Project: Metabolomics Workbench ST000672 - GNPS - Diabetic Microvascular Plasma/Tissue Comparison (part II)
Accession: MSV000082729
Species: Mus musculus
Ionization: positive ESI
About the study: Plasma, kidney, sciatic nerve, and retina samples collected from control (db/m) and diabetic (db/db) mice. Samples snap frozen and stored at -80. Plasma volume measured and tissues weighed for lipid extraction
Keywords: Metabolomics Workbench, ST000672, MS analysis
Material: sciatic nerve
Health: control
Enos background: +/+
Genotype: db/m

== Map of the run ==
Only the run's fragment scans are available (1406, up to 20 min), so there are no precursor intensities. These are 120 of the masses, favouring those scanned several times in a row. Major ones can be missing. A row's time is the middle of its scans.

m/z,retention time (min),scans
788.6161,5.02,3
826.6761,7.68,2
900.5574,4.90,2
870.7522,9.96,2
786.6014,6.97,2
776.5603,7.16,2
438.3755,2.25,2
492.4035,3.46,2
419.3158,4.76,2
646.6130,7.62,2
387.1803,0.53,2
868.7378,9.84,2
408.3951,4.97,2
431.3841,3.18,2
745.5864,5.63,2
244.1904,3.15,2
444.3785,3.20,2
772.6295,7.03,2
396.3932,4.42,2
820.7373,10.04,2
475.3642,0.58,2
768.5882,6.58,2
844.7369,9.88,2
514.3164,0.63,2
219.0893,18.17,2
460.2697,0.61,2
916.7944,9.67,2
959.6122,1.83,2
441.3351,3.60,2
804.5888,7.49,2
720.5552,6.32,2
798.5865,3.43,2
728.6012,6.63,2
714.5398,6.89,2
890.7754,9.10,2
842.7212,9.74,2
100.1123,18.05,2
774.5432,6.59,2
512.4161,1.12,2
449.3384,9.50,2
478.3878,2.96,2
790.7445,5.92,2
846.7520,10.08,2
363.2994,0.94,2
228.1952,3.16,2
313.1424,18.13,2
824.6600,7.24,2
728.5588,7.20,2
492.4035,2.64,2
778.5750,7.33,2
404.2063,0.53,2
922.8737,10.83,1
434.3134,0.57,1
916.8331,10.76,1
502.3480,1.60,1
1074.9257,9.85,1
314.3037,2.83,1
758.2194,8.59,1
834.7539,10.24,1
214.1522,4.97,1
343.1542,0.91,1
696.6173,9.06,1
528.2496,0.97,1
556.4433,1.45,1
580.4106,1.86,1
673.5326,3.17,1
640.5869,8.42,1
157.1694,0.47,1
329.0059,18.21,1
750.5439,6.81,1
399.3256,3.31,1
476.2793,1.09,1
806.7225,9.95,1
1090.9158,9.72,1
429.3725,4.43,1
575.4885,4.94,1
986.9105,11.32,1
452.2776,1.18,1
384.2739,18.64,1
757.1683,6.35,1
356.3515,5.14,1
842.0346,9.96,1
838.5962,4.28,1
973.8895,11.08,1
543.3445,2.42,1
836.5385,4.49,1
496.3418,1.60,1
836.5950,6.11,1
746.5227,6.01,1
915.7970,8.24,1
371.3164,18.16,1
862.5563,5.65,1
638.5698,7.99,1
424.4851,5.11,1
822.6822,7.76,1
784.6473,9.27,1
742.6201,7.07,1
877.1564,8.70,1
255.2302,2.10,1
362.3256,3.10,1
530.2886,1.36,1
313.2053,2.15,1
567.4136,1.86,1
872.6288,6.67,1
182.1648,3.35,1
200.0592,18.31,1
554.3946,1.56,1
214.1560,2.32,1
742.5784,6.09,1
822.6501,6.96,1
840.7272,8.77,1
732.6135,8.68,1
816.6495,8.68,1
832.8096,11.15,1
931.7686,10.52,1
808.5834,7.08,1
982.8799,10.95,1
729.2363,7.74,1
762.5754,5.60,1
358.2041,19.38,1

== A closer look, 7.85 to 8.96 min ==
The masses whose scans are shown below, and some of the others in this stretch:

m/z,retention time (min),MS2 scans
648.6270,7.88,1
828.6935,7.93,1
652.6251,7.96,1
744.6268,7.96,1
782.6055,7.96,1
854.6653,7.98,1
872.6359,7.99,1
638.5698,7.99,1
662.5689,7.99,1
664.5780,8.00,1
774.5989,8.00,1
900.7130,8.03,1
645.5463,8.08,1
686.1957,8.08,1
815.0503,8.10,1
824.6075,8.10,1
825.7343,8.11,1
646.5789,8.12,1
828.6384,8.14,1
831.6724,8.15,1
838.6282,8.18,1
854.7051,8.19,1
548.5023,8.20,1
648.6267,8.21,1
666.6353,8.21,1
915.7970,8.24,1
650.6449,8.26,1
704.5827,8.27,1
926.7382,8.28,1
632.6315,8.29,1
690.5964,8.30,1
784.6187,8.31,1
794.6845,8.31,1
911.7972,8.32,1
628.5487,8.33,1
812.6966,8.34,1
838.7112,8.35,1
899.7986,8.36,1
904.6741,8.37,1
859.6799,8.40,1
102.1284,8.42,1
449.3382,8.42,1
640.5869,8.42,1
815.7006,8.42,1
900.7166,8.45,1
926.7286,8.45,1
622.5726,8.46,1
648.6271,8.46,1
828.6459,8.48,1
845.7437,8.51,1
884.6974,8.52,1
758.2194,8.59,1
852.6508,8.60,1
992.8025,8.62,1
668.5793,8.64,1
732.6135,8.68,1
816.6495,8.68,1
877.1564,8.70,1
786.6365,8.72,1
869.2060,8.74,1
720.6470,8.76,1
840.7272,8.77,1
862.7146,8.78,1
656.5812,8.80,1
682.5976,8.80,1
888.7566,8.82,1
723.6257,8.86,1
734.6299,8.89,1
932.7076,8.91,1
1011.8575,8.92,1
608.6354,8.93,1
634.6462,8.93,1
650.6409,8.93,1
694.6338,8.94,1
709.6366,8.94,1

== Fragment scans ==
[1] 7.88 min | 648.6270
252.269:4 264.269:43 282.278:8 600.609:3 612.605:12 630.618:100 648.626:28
Cer 18:1;O2/24:1, C42H81NO3, [M+H]+; ceramide by its class-specific fragments. Double-bond positions are not determined.
Peak assignments: 264.269 C18H34N+ | 282.278 C18H36NO+ | 612.605 C42H78NO+ loss of 2 H2O | 630.618 C42H80NO2+ loss of H2O | 648.626 C42H82NO3+ (precursor)

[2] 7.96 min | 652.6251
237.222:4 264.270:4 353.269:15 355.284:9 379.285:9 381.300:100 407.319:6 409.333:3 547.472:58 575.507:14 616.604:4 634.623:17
Ion formula probably C41H82NO4+. Much of the strong signal is not assigned to this ion.

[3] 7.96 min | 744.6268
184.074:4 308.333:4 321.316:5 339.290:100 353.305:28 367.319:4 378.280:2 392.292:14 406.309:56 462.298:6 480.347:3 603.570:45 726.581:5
Ranked ion formulas (unconfirmed): C43H87NO6P+, score 0.63. Under C43H87NO6P+: peaks explained: 603.570 C40H75O3+, 462.298 C23H45NO6P+, 392.292 C20H43NO4P+, 367.319 C23H43O3+, 353.305 C22H41O3+, 339.290 C21H39O3+, 321.316 C22H41O+, 308.333 C21H42N+.

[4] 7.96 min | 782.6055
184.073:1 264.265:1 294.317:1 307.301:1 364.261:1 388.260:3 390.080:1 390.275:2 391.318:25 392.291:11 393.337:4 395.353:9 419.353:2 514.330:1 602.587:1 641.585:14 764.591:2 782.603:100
Composition C45H85NO7P+; not identified further.
Peak assignments: 184.073 C5H15NO4P+ | 294.317 C20H40N+ | 364.261 C18H39NO4P+ | 388.260 C20H39NO4P+ | 390.275 C20H41NO4P+ | 392.291 C20H43NO4P+ | 393.337 C25H45O3+ | 395.353 C25H47O3+ | 419.353 C27H47O3+ | 514.330 C27H49NO6P+ | 641.585 C43H77O3+ | 782.603 C45H85NO7P+ (precursor)

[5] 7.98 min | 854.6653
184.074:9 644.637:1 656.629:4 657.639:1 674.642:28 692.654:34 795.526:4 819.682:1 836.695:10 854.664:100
Ion formula probably C47H93NNaO10+. Another ion of the same compound would help confirm this.
Peak assignments: 656.629 C42H83NNaO2+ | 854.664 C47H93NNaO10+ (precursor)

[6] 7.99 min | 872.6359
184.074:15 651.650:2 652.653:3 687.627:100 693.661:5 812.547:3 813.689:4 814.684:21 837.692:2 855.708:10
PS 42:2, C48H90NO10P, [M+H]+; phosphatidylserine by its class-specific fragments.
Peak assignments: 687.627 C45H83O4+

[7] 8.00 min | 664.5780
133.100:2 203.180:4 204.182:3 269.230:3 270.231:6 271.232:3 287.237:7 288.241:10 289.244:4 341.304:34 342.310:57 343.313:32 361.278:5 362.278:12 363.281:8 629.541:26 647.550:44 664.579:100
Composition C41H76NO5+; not identified further. The selected precursor is its M+2 isotope peak.

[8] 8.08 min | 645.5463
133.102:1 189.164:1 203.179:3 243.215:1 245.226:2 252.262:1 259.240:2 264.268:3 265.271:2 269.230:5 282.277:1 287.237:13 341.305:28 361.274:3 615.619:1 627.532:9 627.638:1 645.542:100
Ion formula probably C41H73O5+.
Peak assignments: 189.164 C14H21+ | 203.179 C15H23+ | 245.226 C18H29+ | 287.237 C20H31O+ | 341.305 C21H41O3+ | 361.274 C23H37O3+ | 627.532 C41H71O4+ loss of H2O | 645.542 C41H73O5+ (precursor)

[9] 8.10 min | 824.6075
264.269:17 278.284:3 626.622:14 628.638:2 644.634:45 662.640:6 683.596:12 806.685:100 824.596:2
Ion formula probably C45H88NNaO8P+. Another ion of the same compound would help confirm this.

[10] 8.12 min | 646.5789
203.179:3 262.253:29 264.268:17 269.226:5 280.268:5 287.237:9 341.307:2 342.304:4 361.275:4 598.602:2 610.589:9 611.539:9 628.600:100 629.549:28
Composition C41H76NO4+; not identified further.

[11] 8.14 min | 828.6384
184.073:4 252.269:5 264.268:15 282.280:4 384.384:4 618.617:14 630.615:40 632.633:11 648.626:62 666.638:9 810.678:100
Ion formula probably C47H89NO8P+. The selected precursor is its M+2 isotope peak.

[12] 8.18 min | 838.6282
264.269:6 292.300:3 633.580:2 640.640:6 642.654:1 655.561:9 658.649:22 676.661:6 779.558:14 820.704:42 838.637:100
Ion formula probably C46H90NNaO8P+.
Peak assignments: 264.269 C18H34N+ | 292.300 C20H38N+ | 779.558 C43H81NaO8P+ loss of C3H9N | 838.637 C46H90NNaO8P+ (precursor)

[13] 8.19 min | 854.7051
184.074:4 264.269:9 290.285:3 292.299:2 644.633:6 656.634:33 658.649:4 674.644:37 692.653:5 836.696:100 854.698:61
Losses from the precursor: H2O to 836.696, C6H12O6 to 674.644.

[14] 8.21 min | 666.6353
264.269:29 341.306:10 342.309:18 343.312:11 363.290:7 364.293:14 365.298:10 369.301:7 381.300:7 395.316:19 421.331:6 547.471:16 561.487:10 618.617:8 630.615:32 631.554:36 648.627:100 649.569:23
Likely formula C42H83NO4 ([M+H]+, ion C42H84NO4+). A better scan would help confirm this.
Peak assignments: 264.269 C18H34N+ | 341.306 C21H41O3+ | 363.290 C23H39O3+ | 369.301 C22H41O4+ | 618.617 C41H80NO2+ loss of CH4O2 | 630.615 C42H80NO2+ loss of 2 H2O | 648.627 C42H82NO3+ loss of H2O

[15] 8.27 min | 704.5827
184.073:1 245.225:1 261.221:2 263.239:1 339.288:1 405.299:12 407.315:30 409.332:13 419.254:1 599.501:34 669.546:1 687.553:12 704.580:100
Likely formula C43H74O6 ([M+NH4]+, ion C43H78NO6+).
Peak assignments: 261.221 C18H29O+ | 263.239 C18H31O+ | 405.299 C25H41O4+ | 407.315 C25H43O4+ | 409.332 C25H45O4+ | 599.501 C39H67O4+ | 669.546 C43H73O5+ loss of H2O + NH3 | 687.553 C43H75O6+ loss of NH3 | 704.580 C43H78NO6+ (precursor)

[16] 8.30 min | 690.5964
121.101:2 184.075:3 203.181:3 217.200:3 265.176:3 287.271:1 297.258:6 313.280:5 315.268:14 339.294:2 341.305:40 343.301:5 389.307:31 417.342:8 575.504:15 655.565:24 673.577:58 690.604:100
Likely formula C43H76O5 ([M+NH4]+, ion C43H80NO5+).
Peak assignments: 184.075 C12H10NO+ | 203.181 C15H23+ | 297.258 C22H33+ | 315.268 C22H35O+ | 341.305 C21H41O3+ | 343.301 C24H39O+ | 389.307 C25H41O3+ | 575.504 C37H67O4+ | 655.565 C43H75O4+ loss of H2O + NH3 | 673.577 C43H77O5+ loss of NH3 | 690.604 C43H80NO5+ (precursor)

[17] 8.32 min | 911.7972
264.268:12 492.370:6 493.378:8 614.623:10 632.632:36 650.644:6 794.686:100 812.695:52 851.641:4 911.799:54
Tentatively the lipid HexCer 48:2;O2 (C54H103NO8, [M+NH4]+).
Peak assignments: 264.268 C18H34N+ | 492.370 C29H50NO5+ | 614.623 C42H80NO+ | 632.632 C42H82NO2+ | 650.644 C42H84NO3+ | 794.686 C48H92NO7+ | 812.695 C48H94NO8+ loss of C6H13N | 911.799 C54H107N2O8+ (precursor)

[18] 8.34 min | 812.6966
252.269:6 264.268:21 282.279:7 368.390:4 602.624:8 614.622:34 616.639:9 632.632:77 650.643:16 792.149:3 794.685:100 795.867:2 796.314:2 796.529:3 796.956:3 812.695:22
Composition C48H94NO8+; not identified further.
Peak assignments: 252.269 C17H34N+ | 264.268 C18H34N+ | 282.279 C18H36NO+ | 368.390 C24H50NO+ | 602.624 C41H80NO+ | 614.622 C42H80NO+ | 616.639 C42H82NO+ | 632.632 C42H82NO2+ | 650.643 C42H84NO3+ | 794.685 C48H92NO7+ loss of H2O | 812.695 C48H94NO8+ (precursor)

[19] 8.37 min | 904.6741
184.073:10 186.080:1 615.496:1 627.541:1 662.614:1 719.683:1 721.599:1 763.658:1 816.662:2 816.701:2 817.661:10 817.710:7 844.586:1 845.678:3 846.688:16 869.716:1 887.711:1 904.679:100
Precursor ion composition C53H95NO8P+; no structure assigned.
Peak assignments: 184.073 C5H15NO4P+ | 615.496 C39H67O5+ | 816.662 C50H91NO5P+ loss of C3H4O3 | 816.701 C51H95NO4P+ loss of C2O4 | 845.678 C52H94O6P+ loss of CHNO2 | 904.679 C53H95NO8P+ (precursor)

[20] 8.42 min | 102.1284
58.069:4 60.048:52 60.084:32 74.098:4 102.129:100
Ion formula probably C6H16N+.

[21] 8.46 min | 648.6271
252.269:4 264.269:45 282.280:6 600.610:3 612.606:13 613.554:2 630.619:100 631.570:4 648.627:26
Level 3: Cer 18:1;O2/24:1 | C42H81NO3 | [M+H]+. Double-bond positions are not determined.
Peak assignments: 264.269 C18H34N+ | 282.280 C18H36NO+ | 612.606 C42H78NO+ loss of 2 H2O | 630.619 C42H80NO2+ loss of H2O | 648.627 C42H82NO3+ (precursor)

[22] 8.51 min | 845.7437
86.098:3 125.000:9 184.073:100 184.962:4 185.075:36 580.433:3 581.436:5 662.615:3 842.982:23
Level 3: SM 44:0;O2 | C49H101N2O6P | [M+H]+. Sum composition; the individual chains are not resolved.
Peak assignments: 125.000 C2H6O4P+ | 184.073 C5H15NO4P+

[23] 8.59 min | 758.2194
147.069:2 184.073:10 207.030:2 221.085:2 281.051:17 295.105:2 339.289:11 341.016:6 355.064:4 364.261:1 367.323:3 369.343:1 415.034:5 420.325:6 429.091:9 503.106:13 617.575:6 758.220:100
Likely siloxane background ion.

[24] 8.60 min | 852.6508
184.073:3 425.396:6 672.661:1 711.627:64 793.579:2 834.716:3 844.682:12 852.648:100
Fragments are those of a phosphatidylethanolamine. Mass fits PE 44:4, C49H90NO8P, as [M+H]+.
Peak assignments: 711.627 C47H83O4+ | 852.648 C49H91NO8P+ (precursor)

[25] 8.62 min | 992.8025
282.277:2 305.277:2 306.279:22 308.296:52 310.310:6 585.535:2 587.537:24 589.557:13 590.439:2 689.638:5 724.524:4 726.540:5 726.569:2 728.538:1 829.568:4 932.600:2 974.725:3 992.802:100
Likely formula C59H110NO8P ([M+H]+, ion C59H111NO8P+).
Peak assignments: 306.279 C20H36NO+ | 308.296 C20H38NO+ | 310.310 C20H40NO+ | 589.557 C39H73O3+ | 724.524 C41H75NO7P+ | 726.540 C41H77NO7P+ | 992.802 C59H111NO8P+ (precursor)

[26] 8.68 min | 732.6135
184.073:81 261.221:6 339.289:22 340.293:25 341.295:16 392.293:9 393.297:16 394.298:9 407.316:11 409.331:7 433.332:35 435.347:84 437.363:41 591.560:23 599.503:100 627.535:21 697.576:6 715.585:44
Formula only (level 4): ion C45H82NO6+; adduct uncertain.
Peak assignments: 261.221 C18H29O+ | 339.289 C21H39O3+ | 394.298 C23H40NO4+ | 407.316 C25H43O4+ | 409.331 C25H45O4+ | 433.332 C27H45O4+ | 435.347 C27H47O4+ | 437.363 C27H49O4+ | 599.503 C39H67O4+ | 627.535 C41H71O4+ | 697.576 C45H77O5+ loss of H2O + NH3 | 715.585 C45H79O6+ loss of NH3

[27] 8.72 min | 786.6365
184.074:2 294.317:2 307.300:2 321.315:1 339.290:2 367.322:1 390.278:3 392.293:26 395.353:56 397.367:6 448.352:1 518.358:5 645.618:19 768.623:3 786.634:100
Likely formula C45H88NO7P ([M+H]+, ion C45H89NO7P+).
Peak assignments: 395.353 C25H47O3+ | 397.367 C25H49O3+ | 518.358 C27H53NO6P+ | 645.618 C43H81O3+ | 768.623 C45H87NO6P+ loss of H2O | 786.634 C45H89NO7P+ (precursor)

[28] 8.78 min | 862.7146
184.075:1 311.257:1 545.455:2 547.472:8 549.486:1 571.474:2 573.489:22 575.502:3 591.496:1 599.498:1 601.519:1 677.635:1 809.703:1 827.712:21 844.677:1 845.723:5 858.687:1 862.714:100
Likely the lipid HexCer 44:1;O2 (C50H97NO8, [M+Na]+). Another ion of the same compound would help confirm this.
Peak assignments: 545.455 C33H62NaO4+ | 571.474 C35H64NaO4+ | 573.489 C35H66NaO4+ | 862.714 C50H97NNaO8+ (precursor)

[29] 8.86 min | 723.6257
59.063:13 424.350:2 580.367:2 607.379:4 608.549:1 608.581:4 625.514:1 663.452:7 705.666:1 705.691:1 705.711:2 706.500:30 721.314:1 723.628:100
Composition C43H83N2O6+; not identified further. Another ion of the same compound would help confirm this.

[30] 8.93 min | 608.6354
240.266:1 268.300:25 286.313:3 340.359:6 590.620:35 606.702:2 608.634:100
Composition C40H82NO2+; not identified further. A better scan would help confirm this.

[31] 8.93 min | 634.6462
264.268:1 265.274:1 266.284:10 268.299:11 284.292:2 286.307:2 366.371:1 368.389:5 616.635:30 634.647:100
Ion formula probably C42H84NO2+. A better scan would help confirm this.

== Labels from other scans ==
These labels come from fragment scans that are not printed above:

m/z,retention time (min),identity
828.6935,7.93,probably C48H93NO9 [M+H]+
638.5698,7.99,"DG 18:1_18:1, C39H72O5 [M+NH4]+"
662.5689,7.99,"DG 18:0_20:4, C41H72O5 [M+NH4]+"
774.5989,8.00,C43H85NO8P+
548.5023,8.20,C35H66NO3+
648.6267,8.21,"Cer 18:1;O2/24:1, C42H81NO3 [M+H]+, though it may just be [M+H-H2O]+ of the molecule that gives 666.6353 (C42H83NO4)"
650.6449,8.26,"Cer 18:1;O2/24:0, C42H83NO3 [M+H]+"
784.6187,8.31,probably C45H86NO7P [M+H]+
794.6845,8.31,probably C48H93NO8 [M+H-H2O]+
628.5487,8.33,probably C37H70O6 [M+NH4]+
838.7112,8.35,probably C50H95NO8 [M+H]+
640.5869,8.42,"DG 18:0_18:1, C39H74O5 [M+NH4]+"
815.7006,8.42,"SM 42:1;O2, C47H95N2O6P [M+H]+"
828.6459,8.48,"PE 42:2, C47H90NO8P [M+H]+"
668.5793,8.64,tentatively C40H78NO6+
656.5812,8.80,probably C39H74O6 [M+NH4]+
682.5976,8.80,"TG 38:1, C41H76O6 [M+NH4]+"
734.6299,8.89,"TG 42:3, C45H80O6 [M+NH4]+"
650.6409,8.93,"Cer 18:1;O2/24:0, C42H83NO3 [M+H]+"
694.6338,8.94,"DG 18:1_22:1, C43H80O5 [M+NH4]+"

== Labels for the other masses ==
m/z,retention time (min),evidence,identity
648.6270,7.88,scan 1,"Cer 18:1;O2/24:1, C42H81NO3 [M+H]+"
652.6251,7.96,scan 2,tentatively C41H82NO4+ (the spectrum may be mixed)
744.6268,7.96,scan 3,unknown
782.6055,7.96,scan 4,C45H85NO7P+
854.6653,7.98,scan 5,tentatively C47H93NNaO10+
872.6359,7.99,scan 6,"PS 42:2, C48H90NO10P [M+H]+"
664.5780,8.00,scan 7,perhaps an isotope peak of C41H76NO5+
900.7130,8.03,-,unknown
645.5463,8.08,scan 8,tentatively C41H73O5+
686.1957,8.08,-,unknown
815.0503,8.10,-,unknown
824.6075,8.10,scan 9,tentatively C45H88NNaO8P+
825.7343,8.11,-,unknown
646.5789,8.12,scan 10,probably C41H76NO4+
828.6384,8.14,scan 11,perhaps an isotope peak of C47H89NO8P+
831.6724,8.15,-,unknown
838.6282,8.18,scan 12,tentatively C46H90NNaO8P+
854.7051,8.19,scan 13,unknown
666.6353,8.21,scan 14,probably C42H83NO4 [M+H]+
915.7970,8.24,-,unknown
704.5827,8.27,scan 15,probably C43H74O6 [M+NH4]+
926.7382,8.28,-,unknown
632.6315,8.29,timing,probably [M+H-H2O]+ of the molecule that gives 650.6449 (Cer 18:1;O2/24:0)
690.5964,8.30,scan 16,probably C43H76O5 [M+NH4]+
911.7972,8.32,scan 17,"tentatively HexCer 48:2;O2, C54H103NO8 [M+NH4]+"
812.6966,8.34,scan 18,C48H94NO8+
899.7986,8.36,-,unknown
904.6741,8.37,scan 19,C53H95NO8P+
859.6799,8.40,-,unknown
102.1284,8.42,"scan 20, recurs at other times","tentatively C6H16N+ (perhaps background, or a peak's tail)"
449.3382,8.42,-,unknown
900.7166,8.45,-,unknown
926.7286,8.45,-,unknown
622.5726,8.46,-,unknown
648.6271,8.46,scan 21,"Cer 18:1;O2/24:1, C42H81NO3 [M+H]+"
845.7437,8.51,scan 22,"SM 44:0;O2, C49H101N2O6P [M+H]+"
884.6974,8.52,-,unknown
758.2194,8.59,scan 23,probably a siloxane background ion
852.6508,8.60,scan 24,"PE 44:4, C49H90NO8P [M+H]+"
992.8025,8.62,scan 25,probably C59H110NO8P [M+H]+
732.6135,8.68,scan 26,C45H82NO6+
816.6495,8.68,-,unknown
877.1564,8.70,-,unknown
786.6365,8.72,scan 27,probably C45H88NO7P [M+H]+
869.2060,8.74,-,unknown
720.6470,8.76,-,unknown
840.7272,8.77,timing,probably [M+H]+ of the molecule that gives 862.7146 (likely HexCer 44:1;O2)
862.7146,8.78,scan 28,"likely HexCer 44:1;O2, C50H97NO8 [M+Na]+"
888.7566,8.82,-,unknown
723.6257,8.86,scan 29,probably C43H83N2O6+
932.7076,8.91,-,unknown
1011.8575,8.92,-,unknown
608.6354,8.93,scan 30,probably C40H82NO2+
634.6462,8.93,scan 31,tentatively C42H84NO2+
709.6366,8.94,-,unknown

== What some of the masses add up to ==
- At 8.26 min, 2 masses probably come from one molecule, Cer 18:1;O2/24:0 (C42H83NO3): 650.6449 [M+H]+ and 632.6315 [M+H-H2O]+.
- At 8.78 min, 2 masses probably come from one molecule, likely HexCer 44:1;O2 (C50H97NO8): 862.7146 [M+Na]+ and 840.7272 [M+H]+.